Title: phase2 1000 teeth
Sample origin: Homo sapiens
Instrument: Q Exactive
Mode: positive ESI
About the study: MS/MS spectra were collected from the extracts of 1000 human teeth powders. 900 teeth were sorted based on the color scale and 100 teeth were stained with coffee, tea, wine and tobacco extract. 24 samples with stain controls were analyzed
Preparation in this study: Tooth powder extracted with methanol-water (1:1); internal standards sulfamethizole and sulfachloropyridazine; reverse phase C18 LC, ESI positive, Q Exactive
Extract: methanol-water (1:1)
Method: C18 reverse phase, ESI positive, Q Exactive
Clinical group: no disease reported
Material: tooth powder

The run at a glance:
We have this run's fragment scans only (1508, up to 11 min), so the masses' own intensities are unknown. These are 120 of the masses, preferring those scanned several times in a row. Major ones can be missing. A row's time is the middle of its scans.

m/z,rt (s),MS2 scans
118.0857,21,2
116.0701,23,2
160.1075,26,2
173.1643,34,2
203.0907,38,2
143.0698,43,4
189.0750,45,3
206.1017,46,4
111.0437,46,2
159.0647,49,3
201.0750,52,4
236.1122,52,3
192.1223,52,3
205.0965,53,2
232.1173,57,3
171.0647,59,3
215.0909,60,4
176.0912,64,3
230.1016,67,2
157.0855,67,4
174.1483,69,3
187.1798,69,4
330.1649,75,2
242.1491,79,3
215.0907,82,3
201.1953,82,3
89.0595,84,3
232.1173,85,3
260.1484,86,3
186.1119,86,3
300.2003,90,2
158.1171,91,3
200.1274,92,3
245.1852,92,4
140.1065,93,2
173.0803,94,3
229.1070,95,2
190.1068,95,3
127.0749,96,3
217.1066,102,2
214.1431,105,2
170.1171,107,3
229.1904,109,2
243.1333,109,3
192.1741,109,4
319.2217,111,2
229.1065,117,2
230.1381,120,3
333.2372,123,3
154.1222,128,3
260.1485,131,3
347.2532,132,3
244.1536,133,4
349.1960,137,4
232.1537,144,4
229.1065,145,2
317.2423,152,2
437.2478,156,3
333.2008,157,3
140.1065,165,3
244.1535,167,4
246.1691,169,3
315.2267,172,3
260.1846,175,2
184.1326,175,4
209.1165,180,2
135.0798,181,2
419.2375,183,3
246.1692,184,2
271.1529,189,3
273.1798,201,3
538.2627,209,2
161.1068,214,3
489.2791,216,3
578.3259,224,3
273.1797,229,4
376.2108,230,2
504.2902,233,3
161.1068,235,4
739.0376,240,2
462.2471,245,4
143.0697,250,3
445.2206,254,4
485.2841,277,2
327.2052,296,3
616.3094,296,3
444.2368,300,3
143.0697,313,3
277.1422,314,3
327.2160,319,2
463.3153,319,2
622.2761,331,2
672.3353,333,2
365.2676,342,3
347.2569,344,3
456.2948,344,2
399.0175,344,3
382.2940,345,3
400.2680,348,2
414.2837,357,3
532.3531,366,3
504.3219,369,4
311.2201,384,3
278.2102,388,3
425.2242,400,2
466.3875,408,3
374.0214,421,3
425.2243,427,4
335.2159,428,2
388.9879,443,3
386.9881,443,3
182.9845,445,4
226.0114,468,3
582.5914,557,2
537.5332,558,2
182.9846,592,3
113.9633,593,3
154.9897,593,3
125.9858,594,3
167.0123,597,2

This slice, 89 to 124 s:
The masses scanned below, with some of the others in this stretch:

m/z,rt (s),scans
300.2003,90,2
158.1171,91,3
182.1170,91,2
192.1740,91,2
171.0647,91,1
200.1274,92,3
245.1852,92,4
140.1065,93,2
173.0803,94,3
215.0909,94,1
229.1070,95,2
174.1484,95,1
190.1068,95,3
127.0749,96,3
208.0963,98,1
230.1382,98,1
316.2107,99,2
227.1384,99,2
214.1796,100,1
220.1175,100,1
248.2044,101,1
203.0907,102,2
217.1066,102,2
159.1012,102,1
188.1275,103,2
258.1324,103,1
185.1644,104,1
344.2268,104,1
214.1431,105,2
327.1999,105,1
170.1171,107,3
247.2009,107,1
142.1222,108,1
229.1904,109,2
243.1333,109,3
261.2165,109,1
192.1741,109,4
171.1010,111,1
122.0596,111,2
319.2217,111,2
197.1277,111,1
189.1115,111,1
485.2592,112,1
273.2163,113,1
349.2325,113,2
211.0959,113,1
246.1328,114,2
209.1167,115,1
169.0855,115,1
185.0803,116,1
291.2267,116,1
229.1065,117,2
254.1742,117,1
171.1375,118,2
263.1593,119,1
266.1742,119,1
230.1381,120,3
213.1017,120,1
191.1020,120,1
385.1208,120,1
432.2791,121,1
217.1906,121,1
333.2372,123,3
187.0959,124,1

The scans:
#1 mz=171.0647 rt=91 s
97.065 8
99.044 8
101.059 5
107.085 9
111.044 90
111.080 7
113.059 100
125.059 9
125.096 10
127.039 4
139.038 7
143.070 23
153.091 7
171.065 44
The ion is C8H11O4+.
Annotated peaks:
- m/z 171.065 C8H11O4+ (precursor)
- m/z 143.070 C7H11O3+ loss of CO
- m/z 139.038 C7H7O3+ loss of CH4O
- m/z 125.059 C7H9O2+ loss of CH2O2
- m/z 113.059 C6H9O2+ loss of C2H2O2
- m/z 111.044 C6H7O2+ loss of C2H4O2
- m/z 101.059 C5H9O2+ loss of C3H2O2
- m/z 99.044 C5H7O2+ loss of C3H4O2
- m/z 97.065 C6H9O+ loss of C2H2O3

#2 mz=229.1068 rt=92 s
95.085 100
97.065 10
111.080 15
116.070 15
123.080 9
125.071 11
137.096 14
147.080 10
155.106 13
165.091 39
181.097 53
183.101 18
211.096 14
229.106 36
C11H17O5+; most likely C11H16O5 as [M+H]+. No structure assigned.
Annotated peaks:
- m/z 229.106 C11H17O5+ (precursor)
- m/z 211.096 C11H15O4+ loss of H2O
- m/z 183.101 C10H15O3+ loss of CH2O2
- m/z 165.091 C10H13O2+ loss of CH2O2 + H2O
- m/z 155.106 C9H15O2+ loss of C2H2O3
- m/z 147.080 C10H11O+
- m/z 137.096 C9H13O+ loss of C2H4O4
- m/z 123.080 C8H11O+
- m/z 111.080 C7H11O+
- m/z 97.065 C6H9O+
- m/z 95.085 C7H11+

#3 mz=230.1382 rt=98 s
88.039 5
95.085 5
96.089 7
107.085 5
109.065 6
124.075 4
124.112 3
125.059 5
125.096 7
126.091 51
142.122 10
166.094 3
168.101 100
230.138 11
C11H20NO4+; most likely C11H19NO4 as [M+H]+. No structure assigned.
Annotated peaks:
- m/z 230.138 C11H20NO4+ (precursor)
- m/z 168.101 C9H14NO2+ loss of C2H6O2
- m/z 142.122 C8H16NO+ loss of C3H4O3
- m/z 126.091 C7H12NO+
- m/z 125.096 C8H13O+
- m/z 125.059 C7H9O2+
- m/z 109.065 C7H9O+
- m/z 107.085 C8H11+
- m/z 95.085 C7H11+
- m/z 88.039 C3H6NO2+

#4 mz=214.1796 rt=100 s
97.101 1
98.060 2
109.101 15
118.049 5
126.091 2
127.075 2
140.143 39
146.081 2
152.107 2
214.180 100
C12H24NO2+; most likely C12H23NO2 as [M+H]+. No structure assigned. Likely class: Carboxylic acids and derivatives.
Annotated peaks:
- m/z 214.180 C12H24NO2+ (precursor)
- m/z 152.107 C9H14NO+
- m/z 140.143 C9H18N+ loss of C3H6O2
- m/z 127.075 C7H11O2+ loss of C5H13N
- m/z 126.091 C7H12NO+ loss of C5H12O
- m/z 109.101 C8H13+
- m/z 98.060 C5H8NO+

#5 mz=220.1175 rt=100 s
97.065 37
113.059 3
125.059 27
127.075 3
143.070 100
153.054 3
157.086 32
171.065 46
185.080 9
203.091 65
C9H18NO5+; most likely C9H14O5 as [M+NH4]+. No structure assigned.
Annotated peaks:
- m/z 203.091 C9H15O5+ loss of NH3
- m/z 185.080 C9H13O4+ loss of H2O + NH3
- m/z 171.065 C8H11O4+
- m/z 157.086 C8H13O3+ loss of CH5NO2
- m/z 143.070 C7H11O3+ loss of C2H7NO2
- m/z 125.059 C7H9O2+
- m/z 97.065 C6H9O+

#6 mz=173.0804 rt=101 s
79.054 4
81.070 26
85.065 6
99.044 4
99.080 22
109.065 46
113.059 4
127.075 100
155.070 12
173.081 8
The ion is C8H13O4+.
Annotated peaks:
- m/z 173.081 C8H13O4+ (precursor)
- m/z 155.070 C8H11O3+ loss of H2O
- m/z 127.075 C7H11O2+ loss of CH2O2
- m/z 113.059 C6H9O2+ loss of C2H4O2
- m/z 109.065 C7H9O+ loss of CH2O2 + H2O
- m/z 99.080 C6H11O+ loss of C2H2O3
- m/z 85.065 C5H9O+ loss of C3H4O3
- m/z 81.070 C6H9+ loss of C2H4O4

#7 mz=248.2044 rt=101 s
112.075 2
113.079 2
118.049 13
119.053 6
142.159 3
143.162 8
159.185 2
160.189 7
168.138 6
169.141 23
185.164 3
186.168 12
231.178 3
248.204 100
Ion formula probably C12H27N2O3+. What was isolated is the M+1 isotope of that ion.

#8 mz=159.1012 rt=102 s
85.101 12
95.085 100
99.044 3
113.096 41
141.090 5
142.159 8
C8H15O3+; most likely C8H14O3 as [M+H]+. No structure assigned.
Annotated peaks:
- m/z 141.090 C8H13O2+ loss of H2O
- m/z 113.096 C7H13O+ loss of CH2O2
- m/z 95.085 C7H11+ loss of CH2O2 + H2O
- m/z 85.101 C6H13+ loss of C2H2O3

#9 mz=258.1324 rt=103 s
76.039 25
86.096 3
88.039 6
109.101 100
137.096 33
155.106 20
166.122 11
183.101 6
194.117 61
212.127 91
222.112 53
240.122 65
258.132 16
C12H20NO5+; most likely C12H19NO5 as [M+H]+. No structure assigned. Likely class: Carboxylic acids and derivatives.
Annotated peaks:
- m/z 258.132 C12H20NO5+ (precursor)
- m/z 240.122 C12H18NO4+ loss of H2O
- m/z 222.112 C12H16NO3+ loss of 2 H2O
- m/z 212.127 C11H18NO3+ loss of CH2O2
- m/z 194.117 C11H16NO2+ loss of CH2O2 + H2O
- m/z 183.101 C10H15O3+ loss of C2H5NO2
- m/z 166.122 C10H16NO+ loss of C2H4O4
- m/z 155.106 C9H15O2+
- m/z 137.096 C9H13O+
- m/z 109.101 C8H13+
- m/z 88.039 C3H6NO2+
- m/z 76.039 C2H6NO2+

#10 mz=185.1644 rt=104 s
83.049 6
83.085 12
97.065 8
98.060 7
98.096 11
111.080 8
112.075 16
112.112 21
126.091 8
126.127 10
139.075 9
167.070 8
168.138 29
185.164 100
The ion is C10H21N2O+.
Annotated peaks:
- m/z 185.164 C10H21N2O+ (precursor)
- m/z 168.138 C10H18NO+ loss of NH3
- m/z 126.127 C8H16N+ loss of C2H5NO
- m/z 126.091 C7H12NO+ loss of C3H9N
- m/z 112.112 C7H14N+ loss of C3H7NO
- m/z 112.075 C6H10NO+ loss of C4H11N
- m/z 111.080 C7H11O+ loss of C3H10N2
- m/z 98.096 C6H12N+ loss of C4H9NO
- m/z 98.060 C5H8NO+ loss of C5H13N
- m/z 97.065 C6H9O+ loss of C4H12N2
- m/z 83.085 C6H11+
- m/z 83.049 C5H7O+

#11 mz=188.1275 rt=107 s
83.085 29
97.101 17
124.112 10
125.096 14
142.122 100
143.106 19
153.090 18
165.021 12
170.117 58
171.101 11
C9H18NO3+; most likely C9H17NO3 as [M+H]+. No structure assigned.
Annotated peaks:
- m/z 171.101 C9H15O3+ loss of NH3
- m/z 170.117 C9H16NO2+ loss of H2O
- m/z 153.090 C9H13O2+ loss of H2O + NH3
- m/z 143.106 C8H15O2+ loss of CH3NO
- m/z 142.122 C8H16NO+ loss of CH2O2
- m/z 125.096 C8H13O+ loss of CH5NO2
- m/z 124.112 C8H14N+ loss of CH2O2 + H2O
- m/z 97.101 C7H13+ loss of C2H5NO3
- m/z 83.085 C6H11+

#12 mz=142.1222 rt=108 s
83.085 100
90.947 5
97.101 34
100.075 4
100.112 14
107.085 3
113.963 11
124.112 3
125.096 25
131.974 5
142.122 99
The ion is C8H16NO+.
Annotated peaks:
- m/z 142.122 C8H16NO+ (precursor)
- m/z 125.096 C8H13O+ loss of NH3
- m/z 100.112 C6H14N+ loss of C2H2O
- m/z 97.101 C7H13+ loss of CH3NO
- m/z 83.085 C6H11+ loss of C2H5NO

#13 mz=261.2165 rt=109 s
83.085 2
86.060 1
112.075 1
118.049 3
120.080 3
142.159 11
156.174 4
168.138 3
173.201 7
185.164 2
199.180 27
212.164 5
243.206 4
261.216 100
C13H29N2O3+; most likely C13H28N2O3 as [M+H]+. No structure assigned.
Annotated peaks:
- m/z 261.216 C13H29N2O3+ (precursor)
- m/z 243.206 C13H27N2O2+ loss of H2O
- m/z 212.164 C12H22NO2+
- m/z 199.180 C11H23N2O+ loss of C2H6O2
- m/z 185.164 C10H21N2O+ loss of C3H8O2
- m/z 173.201 C10H25N2+ loss of C3H4O3
- m/z 168.138 C10H18NO+
- m/z 156.174 C10H22N+
- m/z 142.159 C9H20N+
- m/z 120.080 C8H10N+
- m/z 118.049 C4H8NO3+
- m/z 83.085 C6H11+

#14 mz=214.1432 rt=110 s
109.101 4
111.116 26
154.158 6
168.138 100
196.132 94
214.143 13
C11H20NO3+; most likely C11H19NO3 as [M+H]+. No structure assigned.
Possible structures for C11H19NO3 [M+H]+ (probability):
- CNC(=O)C1CCC(C)(C(=O)O)C1(C)C: 10%
- CNC(=O)C1(C)CCC(C(=O)O)C1(C)C: 4%
- something else: 86%
Annotated peaks:
- m/z 214.143 C11H20NO3+ (precursor)
- m/z 196.132 C11H18NO2+ loss of H2O
- m/z 168.138 C10H18NO+ loss of CH2O2
- m/z 111.116 C8H15+

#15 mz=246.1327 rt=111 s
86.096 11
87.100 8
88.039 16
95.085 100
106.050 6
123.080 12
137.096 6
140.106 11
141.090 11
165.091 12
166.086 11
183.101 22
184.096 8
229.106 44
The ion is C11H20NO5+.
Annotated peaks:
- m/z 229.106 C11H17O5+ loss of NH3
- m/z 184.096 C9H14NO3+ loss of C2H6O2
- m/z 183.101 C10H15O3+ loss of CH5NO2
- m/z 166.086 C9H12NO2+
- m/z 165.091 C10H13O2+
- m/z 141.090 C8H13O2+
- m/z 137.096 C9H13O+
- m/z 123.080 C8H11O+
- m/z 95.085 C7H11+

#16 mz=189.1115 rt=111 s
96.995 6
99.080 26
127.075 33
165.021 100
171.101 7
C9H17O4+; most likely C9H16O4 as [M+H]+. No structure assigned. Much of the strong signal is not assigned to this ion.

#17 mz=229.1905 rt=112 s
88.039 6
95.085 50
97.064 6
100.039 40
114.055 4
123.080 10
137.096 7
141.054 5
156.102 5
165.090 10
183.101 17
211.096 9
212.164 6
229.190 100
Ion formula probably C12H25N2O2+.
Annotated peaks:
- m/z 229.190 C12H25N2O2+ (precursor)
- m/z 212.164 C12H22NO2+ loss of NH3
- m/z 156.102 C8H14NO2+ loss of C4H11N
- m/z 137.096 C9H13O+
- m/z 123.080 C8H11O+
- m/z 114.055 C5H8NO2+
- m/z 100.039 C4H6NO2+
- m/z 97.064 C6H9O+
- m/z 95.085 C7H11+
- m/z 88.039 C3H6NO2+

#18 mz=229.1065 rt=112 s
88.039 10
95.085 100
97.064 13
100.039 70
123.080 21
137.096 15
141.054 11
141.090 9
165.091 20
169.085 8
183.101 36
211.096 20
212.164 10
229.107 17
C11H17O5+; most likely C11H16O5 as [M+H]+. No structure assigned.
Annotated peaks:
- m/z 229.107 C11H17O5+ (precursor)
- m/z 211.096 C11H15O4+ loss of H2O
- m/z 183.101 C10H15O3+ loss of CH2O2
- m/z 169.085 C9H13O3+ loss of C2H4O2
- m/z 165.091 C10H13O2+ loss of CH2O2 + H2O
- m/z 141.090 C8H13O2+ loss of C3H4O3
- m/z 141.054 C7H9O3+ loss of C4H8O2
- m/z 137.096 C9H13O+ loss of C2H4O4
- m/z 123.080 C8H11O+
- m/z 97.064 C6H9O+
- m/z 95.085 C7H11+

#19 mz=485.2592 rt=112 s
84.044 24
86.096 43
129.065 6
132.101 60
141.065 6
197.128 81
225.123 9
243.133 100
Ion formula probably C22H37N4O8+. Likely class: Carboxylic acids and derivatives.
Annotated peaks:
- m/z 243.133 C11H19N2O4+
- m/z 225.123 C11H17N2O3+
- m/z 197.128 C10H17N2O2+
- m/z 141.065 C6H9N2O2+
- m/z 132.101 C6H14NO2+
- m/z 129.065 C5H9N2O2+
- m/z 86.096 C5H12N+
- m/z 84.044 C4H6NO+

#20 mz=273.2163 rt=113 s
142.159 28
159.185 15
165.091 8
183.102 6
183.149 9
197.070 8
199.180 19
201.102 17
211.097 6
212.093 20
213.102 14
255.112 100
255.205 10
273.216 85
The ion is C14H29N2O3+. Another ion of the same compound would help confirm this.

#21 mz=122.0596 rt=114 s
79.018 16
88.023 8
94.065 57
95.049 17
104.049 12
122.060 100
The ion is C7H8NO+.
Possible structures (probability):
- Benzamide, NC(=O)c1ccccc1 as [M+H]+: 8%
- Gabaculine, NC1C=CC=C(C(=O)O)C1 as [M+H-H2O]+: 7%
- NC=C1C=CC=CC1=O as [M+H]+: 3%
- 6-aminocyclohexa-1,3-diene-1-carboxylic acid, NC1CC=CC=C1C(=O)O as [M+H-H2O]+: 3%
- something else: 79%
Annotated peaks:
- m/z 122.060 C7H8NO+ (precursor)
- m/z 104.049 C7H6N+ loss of H2O
- m/z 95.049 C6H7O+ loss of HCN
- m/z 94.065 C6H8N+ loss of CO
- m/z 79.018 C5H3O+ loss of C2H5N

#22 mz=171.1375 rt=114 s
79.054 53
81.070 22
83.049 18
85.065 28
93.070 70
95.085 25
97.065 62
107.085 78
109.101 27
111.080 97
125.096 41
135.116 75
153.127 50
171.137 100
The ion is C10H19O2+.
Annotated peaks:
- m/z 171.137 C10H19O2+ (precursor)
- m/z 153.127 C10H17O+ loss of H2O
- m/z 135.116 C10H15+ loss of 2 H2O
- m/z 125.096 C8H13O+ loss of C2H6O
- m/z 111.080 C7H11O+ loss of C3H8O
- m/z 109.101 C8H13+ loss of C2H6O2
- m/z 107.085 C8H11+
- m/z 97.065 C6H9O+ loss of C4H10O
- m/z 95.085 C7H11+ loss of C3H8O2
- m/z 93.070 C7H9+
- m/z 85.065 C5H9O+ loss of C5H10O
- m/z 83.049 C5H7O+ loss of C5H12O
- m/z 81.070 C6H9+ loss of C4H10O2
- m/z 79.054 C6H7+

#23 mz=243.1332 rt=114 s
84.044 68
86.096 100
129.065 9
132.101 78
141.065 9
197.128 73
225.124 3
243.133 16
The ion is C11H19N2O4+. Likely class: Carboxylic acids and derivatives.
Annotated peaks:
- m/z 243.133 C11H19N2O4+ (precursor)
- m/z 197.128 C10H17N2O2+ loss of CH2O2
- m/z 141.065 C6H9N2O2+
- m/z 132.101 C6H14NO2+
- m/z 129.065 C5H9N2O2+
- m/z 86.096 C5H12N+
- m/z 84.044 C4H6NO+

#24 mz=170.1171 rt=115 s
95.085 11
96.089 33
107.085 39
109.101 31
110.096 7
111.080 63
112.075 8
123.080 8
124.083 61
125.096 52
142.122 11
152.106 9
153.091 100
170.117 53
Appears at about the same time as scan 11, and together they fit one molecule, C9H17NO3, as [M+H]+ there and [M+H-H2O]+ here. So this ion is probably C9H16NO2+.
Annotated peaks:
- m/z 170.117 C9H16NO2+ (precursor)
- m/z 153.091 C9H13O2+ loss of NH3
- m/z 152.106 C9H14NO+ loss of H2O
- m/z 142.122 C8H16NO+ loss of CO
- m/z 125.096 C8H13O+ loss of CH3NO
- m/z 123.080 C8H11O+ loss of CH5NO
- m/z 112.075 C6H10NO+ loss of C3H6O
- m/z 111.080 C7H11O+ loss of C2H5NO
- m/z 110.096 C7H12N+ loss of C2H4O2
- m/z 109.101 C8H13+ loss of CH3NO2
- m/z 107.085 C8H11+ loss of CH5NO2
- m/z 95.085 C7H11+ loss of C2H5NO2

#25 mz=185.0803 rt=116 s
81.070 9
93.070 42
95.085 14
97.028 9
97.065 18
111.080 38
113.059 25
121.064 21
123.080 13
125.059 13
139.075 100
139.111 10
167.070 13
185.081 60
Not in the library, but it fragments like Hydroxyphenyllactic acid (O=C(O)C(O)Cc1ccc(O)cc1) offset by +2.0157 = +H2. Formula C9H12O4, [M+H]+. The scaffold is a hypothesis.
Annotated peaks:
- m/z 185.081 C9H13O4+ (precursor)
- m/z 167.070 C9H11O3+ loss of H2O
- m/z 139.075 C8H11O2+ loss of CH2O2
- m/z 125.059 C7H9O2+ loss of C2H4O2
- m/z 123.080 C8H11O+ loss of CH2O3
- m/z 121.064 C8H9O+ loss of CH2O2 + H2O
- m/z 113.059 C6H9O2+ loss of C3H4O2
- m/z 111.080 C7H11O+ loss of C2H2O3
- m/z 97.065 C6H9O+ loss of C3H4O3
- m/z 95.085 C7H11+ loss of C2H2O4
- m/z 93.070 C7H9+ loss of C2H4O4
- m/z 81.070 C6H9+

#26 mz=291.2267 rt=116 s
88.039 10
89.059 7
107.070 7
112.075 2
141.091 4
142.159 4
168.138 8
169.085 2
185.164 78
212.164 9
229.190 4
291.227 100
C14H31N2O4+; most likely C14H30N2O4 as [M+H]+. No structure assigned. Likely class: Carboxylic acids and derivatives.
Annotated peaks:
- m/z 291.227 C14H31N2O4+ (precursor)
- m/z 229.190 C12H25N2O2+ loss of C2H6O2
- m/z 212.164 C12H22NO2+
- m/z 185.164 C10H21N2O+
- m/z 142.159 C9H20N+
- m/z 141.091 C8H13O2+
- m/z 107.070 C4H11O3+
- m/z 88.039 C3H6NO2+

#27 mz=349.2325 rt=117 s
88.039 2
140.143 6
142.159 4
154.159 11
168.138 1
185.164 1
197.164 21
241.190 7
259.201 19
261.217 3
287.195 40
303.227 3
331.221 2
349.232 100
Best formula C16H32N2O6 as [M+H]+; not identified further.
Annotated peaks:
- m/z 349.232 C16H33N2O6+ (precursor)
- m/z 331.221 C16H31N2O5+ loss of H2O
- m/z 303.227 C15H31N2O4+ loss of CH2O2
- m/z 287.195 C14H27N2O4+ loss of C2H6O2
- m/z 261.217 C13H29N2O3+ loss of C3H4O3
- m/z 259.201 C13H27N2O3+ loss of C3H6O3
- m/z 241.190 C13H25N2O2+
- m/z 197.164 C11H21N2O+
- m/z 154.159 C10H20N+
- m/z 142.159 C9H20N+
- m/z 140.143 C9H18N+
- m/z 88.039 C3H6NO2+

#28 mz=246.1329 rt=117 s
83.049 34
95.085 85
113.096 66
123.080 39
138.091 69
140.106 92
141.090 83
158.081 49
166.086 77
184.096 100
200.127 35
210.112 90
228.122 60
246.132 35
Elutes with scan 18, and the two masses fit one molecule, C11H16O5, as [M+H]+ there and [M+NH4]+ here. So this ion is probably C11H20NO5+.
Annotated peaks:
- m/z 246.132 C11H20NO5+ (precursor)
- m/z 228.122 C11H18NO4+ loss of H2O
- m/z 210.112 C11H16NO3+ loss of 2 H2O
- m/z 200.127 C10H18NO3+ loss of CH2O2
- m/z 184.096 C9H14NO3+ loss of C2H6O2
- m/z 166.086 C9H12NO2+
- m/z 158.081 C7H12NO3+ loss of C4H8O2
- m/z 141.090 C8H13O2+
- m/z 140.106 C8H14NO+
- m/z 138.091 C8H12NO+
- m/z 123.080 C8H11O+
- m/z 113.096 C7H13O+
- m/z 95.085 C7H11+
- m/z 83.049 C5H7O+

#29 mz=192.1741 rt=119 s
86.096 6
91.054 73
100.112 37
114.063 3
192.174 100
[M]+ of C13H22N; a weak lead is Benzyl-triethylammonium, CC[N+](CC)(CC)Cc1ccccc1 or something close to it. Likely class: Benzene and substituted derivatives.
Possible structures for C13H22N [M]+ (probability):
- Benzyl-triethylammonium, CC[N+](CC)(CC)Cc1ccccc1: 47%
- something else: 53%
Annotated peaks:
- m/z 192.174 C13H22N+ (precursor)
- m/z 100.112 C6H14N+ loss of C7H8
- m/z 91.054 C7H7+
- m/z 86.096 C5H12N+

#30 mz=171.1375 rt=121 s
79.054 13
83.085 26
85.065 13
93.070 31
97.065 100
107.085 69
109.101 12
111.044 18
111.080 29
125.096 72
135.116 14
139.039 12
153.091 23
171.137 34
The ion is C10H19O2+.
Annotated peaks:
- m/z 171.137 C10H19O2+ (precursor)
- m/z 135.116 C10H15+ loss of 2 H2O
- m/z 125.096 C8H13O+ loss of C2H6O
- m/z 111.080 C7H11O+ loss of C3H8O
- m/z 109.101 C8H13+ loss of C2H6O2
- m/z 107.085 C8H11+
- m/z 97.065 C6H9O+ loss of C4H10O
- m/z 93.070 C7H9+
- m/z 85.065 C5H9O+ loss of C5H10O
- m/z 83.085 C6H11+ loss of C4H8O2
- m/z 79.054 C6H7+

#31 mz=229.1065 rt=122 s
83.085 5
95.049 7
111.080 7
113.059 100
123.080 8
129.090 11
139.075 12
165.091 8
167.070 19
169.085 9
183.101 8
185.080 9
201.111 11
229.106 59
The ion is C11H17O5+.
Annotated peaks:
- m/z 229.106 C11H17O5+ (precursor)
- m/z 201.111 C10H17O4+ loss of CO
- m/z 185.080 C9H13O4+ loss of C2H4O
- m/z 183.101 C10H15O3+ loss of CH2O2
- m/z 169.085 C9H13O3+ loss of C2H4O2
- m/z 167.070 C9H11O3+ loss of C2H6O2
- m/z 165.091 C10H13O2+ loss of CH2O2 + H2O
- m/z 139.075 C8H11O2+ loss of C3H6O3
- m/z 129.090 C7H13O2+
- m/z 123.080 C8H11O+
- m/z 113.059 C6H9O2+
- m/z 111.080 C7H11O+
- m/z 95.049 C6H7O+
- m/z 83.085 C6H11+

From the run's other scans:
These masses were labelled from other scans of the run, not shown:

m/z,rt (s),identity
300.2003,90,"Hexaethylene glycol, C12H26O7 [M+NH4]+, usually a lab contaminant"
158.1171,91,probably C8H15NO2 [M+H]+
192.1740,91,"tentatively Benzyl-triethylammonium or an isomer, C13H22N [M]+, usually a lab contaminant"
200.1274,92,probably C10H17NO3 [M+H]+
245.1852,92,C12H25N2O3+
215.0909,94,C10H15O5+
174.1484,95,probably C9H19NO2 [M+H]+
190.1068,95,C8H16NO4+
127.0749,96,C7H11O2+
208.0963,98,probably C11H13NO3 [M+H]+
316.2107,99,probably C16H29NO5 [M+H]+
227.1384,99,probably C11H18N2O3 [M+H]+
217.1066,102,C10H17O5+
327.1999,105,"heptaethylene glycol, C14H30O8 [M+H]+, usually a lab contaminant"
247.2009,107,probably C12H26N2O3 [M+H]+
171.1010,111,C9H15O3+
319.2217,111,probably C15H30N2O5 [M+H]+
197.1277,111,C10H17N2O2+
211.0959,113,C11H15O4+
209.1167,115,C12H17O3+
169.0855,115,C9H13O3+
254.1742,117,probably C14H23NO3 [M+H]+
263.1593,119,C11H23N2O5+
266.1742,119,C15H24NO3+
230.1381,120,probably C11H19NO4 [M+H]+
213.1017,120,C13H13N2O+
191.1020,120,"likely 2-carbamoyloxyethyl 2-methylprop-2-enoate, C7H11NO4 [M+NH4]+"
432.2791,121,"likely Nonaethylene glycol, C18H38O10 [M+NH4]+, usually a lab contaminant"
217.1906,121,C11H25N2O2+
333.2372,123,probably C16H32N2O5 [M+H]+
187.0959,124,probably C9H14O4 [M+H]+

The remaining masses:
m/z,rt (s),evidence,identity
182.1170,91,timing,probably [M+H-H2O]+ of the molecule that gives 200.1274 (C10H17NO3)
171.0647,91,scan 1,C8H11O4+
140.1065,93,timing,probably [M+H-H2O]+ of the molecule that gives 158.1171 (C8H15NO2)
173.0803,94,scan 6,C8H13O4+
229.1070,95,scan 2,probably C11H16O5 [M+H]+
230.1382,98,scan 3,probably C11H19NO4 [M+H]+
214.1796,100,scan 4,probably C12H23NO2 [M+H]+
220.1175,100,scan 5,probably C9H14O5 [M+NH4]+
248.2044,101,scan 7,perhaps an isotope peak of C12H27N2O3+
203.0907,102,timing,probably [M+H]+ of the molecule that gives 220.1175 (C9H14O5)
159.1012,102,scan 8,probably C8H14O3 [M+H]+
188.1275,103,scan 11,probably C9H17NO3 [M+H]+
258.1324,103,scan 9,probably C12H19NO5 [M+H]+
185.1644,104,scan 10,C10H21N2O+
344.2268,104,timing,"probably [M+NH4]+ of the molecule that gives 327.1999 (heptaethylene glycol), usually a lab contaminant"
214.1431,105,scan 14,probably C11H19NO3 [M+H]+
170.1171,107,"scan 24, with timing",probably [M+H-H2O]+ of the molecule that gives 188.1275 (C9H17NO3)
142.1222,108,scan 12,C8H16NO+
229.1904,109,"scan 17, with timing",probably [M+H-H2O]+ of the molecule that gives 247.2009 (C12H26N2O3)
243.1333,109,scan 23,C11H19N2O4+
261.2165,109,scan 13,probably C13H28N2O3 [M+H]+
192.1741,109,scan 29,"tentatively Benzyl-triethylammonium or an isomer, C13H22N [M]+, usually a lab contaminant"
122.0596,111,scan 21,C7H8NO+
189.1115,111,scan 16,probably C9H16O4 [M+H]+ (the spectrum may be mixed)
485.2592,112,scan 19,tentatively C22H37N4O8+
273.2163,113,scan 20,probably C14H29N2O3+
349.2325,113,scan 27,probably C16H32N2O6 [M+H]+
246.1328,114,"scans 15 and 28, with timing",probably [M+NH4]+ of the molecule that gives 229.1065 (C11H16O5)
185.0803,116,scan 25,probably C9H12O4 [M+H]+
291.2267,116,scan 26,probably C14H30N2O4 [M+H]+
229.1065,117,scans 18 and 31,probably C11H16O5 [M+H]+
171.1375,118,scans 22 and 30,C10H19O2+
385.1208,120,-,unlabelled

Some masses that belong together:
- At 91 s, 2 masses probably come from one molecule, C8H15NO2: 158.1171 [M+H]+ and 140.1065 [M+H-H2O]+.
- At 92 s, 2 masses probably come from one molecule, C10H17NO3: 200.1274 [M+H]+ and 182.1170 [M+H-H2O]+.
- At 100 s, 2 masses probably come from one molecule, C9H14O5: 220.1175 [M+NH4]+ and 203.0907 [M+H]+.
- At 103 s, 2 masses probably come from one molecule, C9H17NO3: 188.1275 [M+H]+ and 170.1171 [M+H-H2O]+.
- At 105 s, 2 masses probably come from one molecule, heptaethylene glycol (C14H30O8), usually a lab contaminant: 327.1999 [M+H]+ and 344.2268 [M+NH4]+.
- At 107 s, 2 masses probably come from one molecule, C12H26N2O3: 247.2009 [M+H]+ and 229.1904 [M+H-H2O]+.
- At 117 s, 2 masses probably come from one molecule, C11H16O5: 229.1065 [M+H]+ and 246.1328 [M+NH4]+.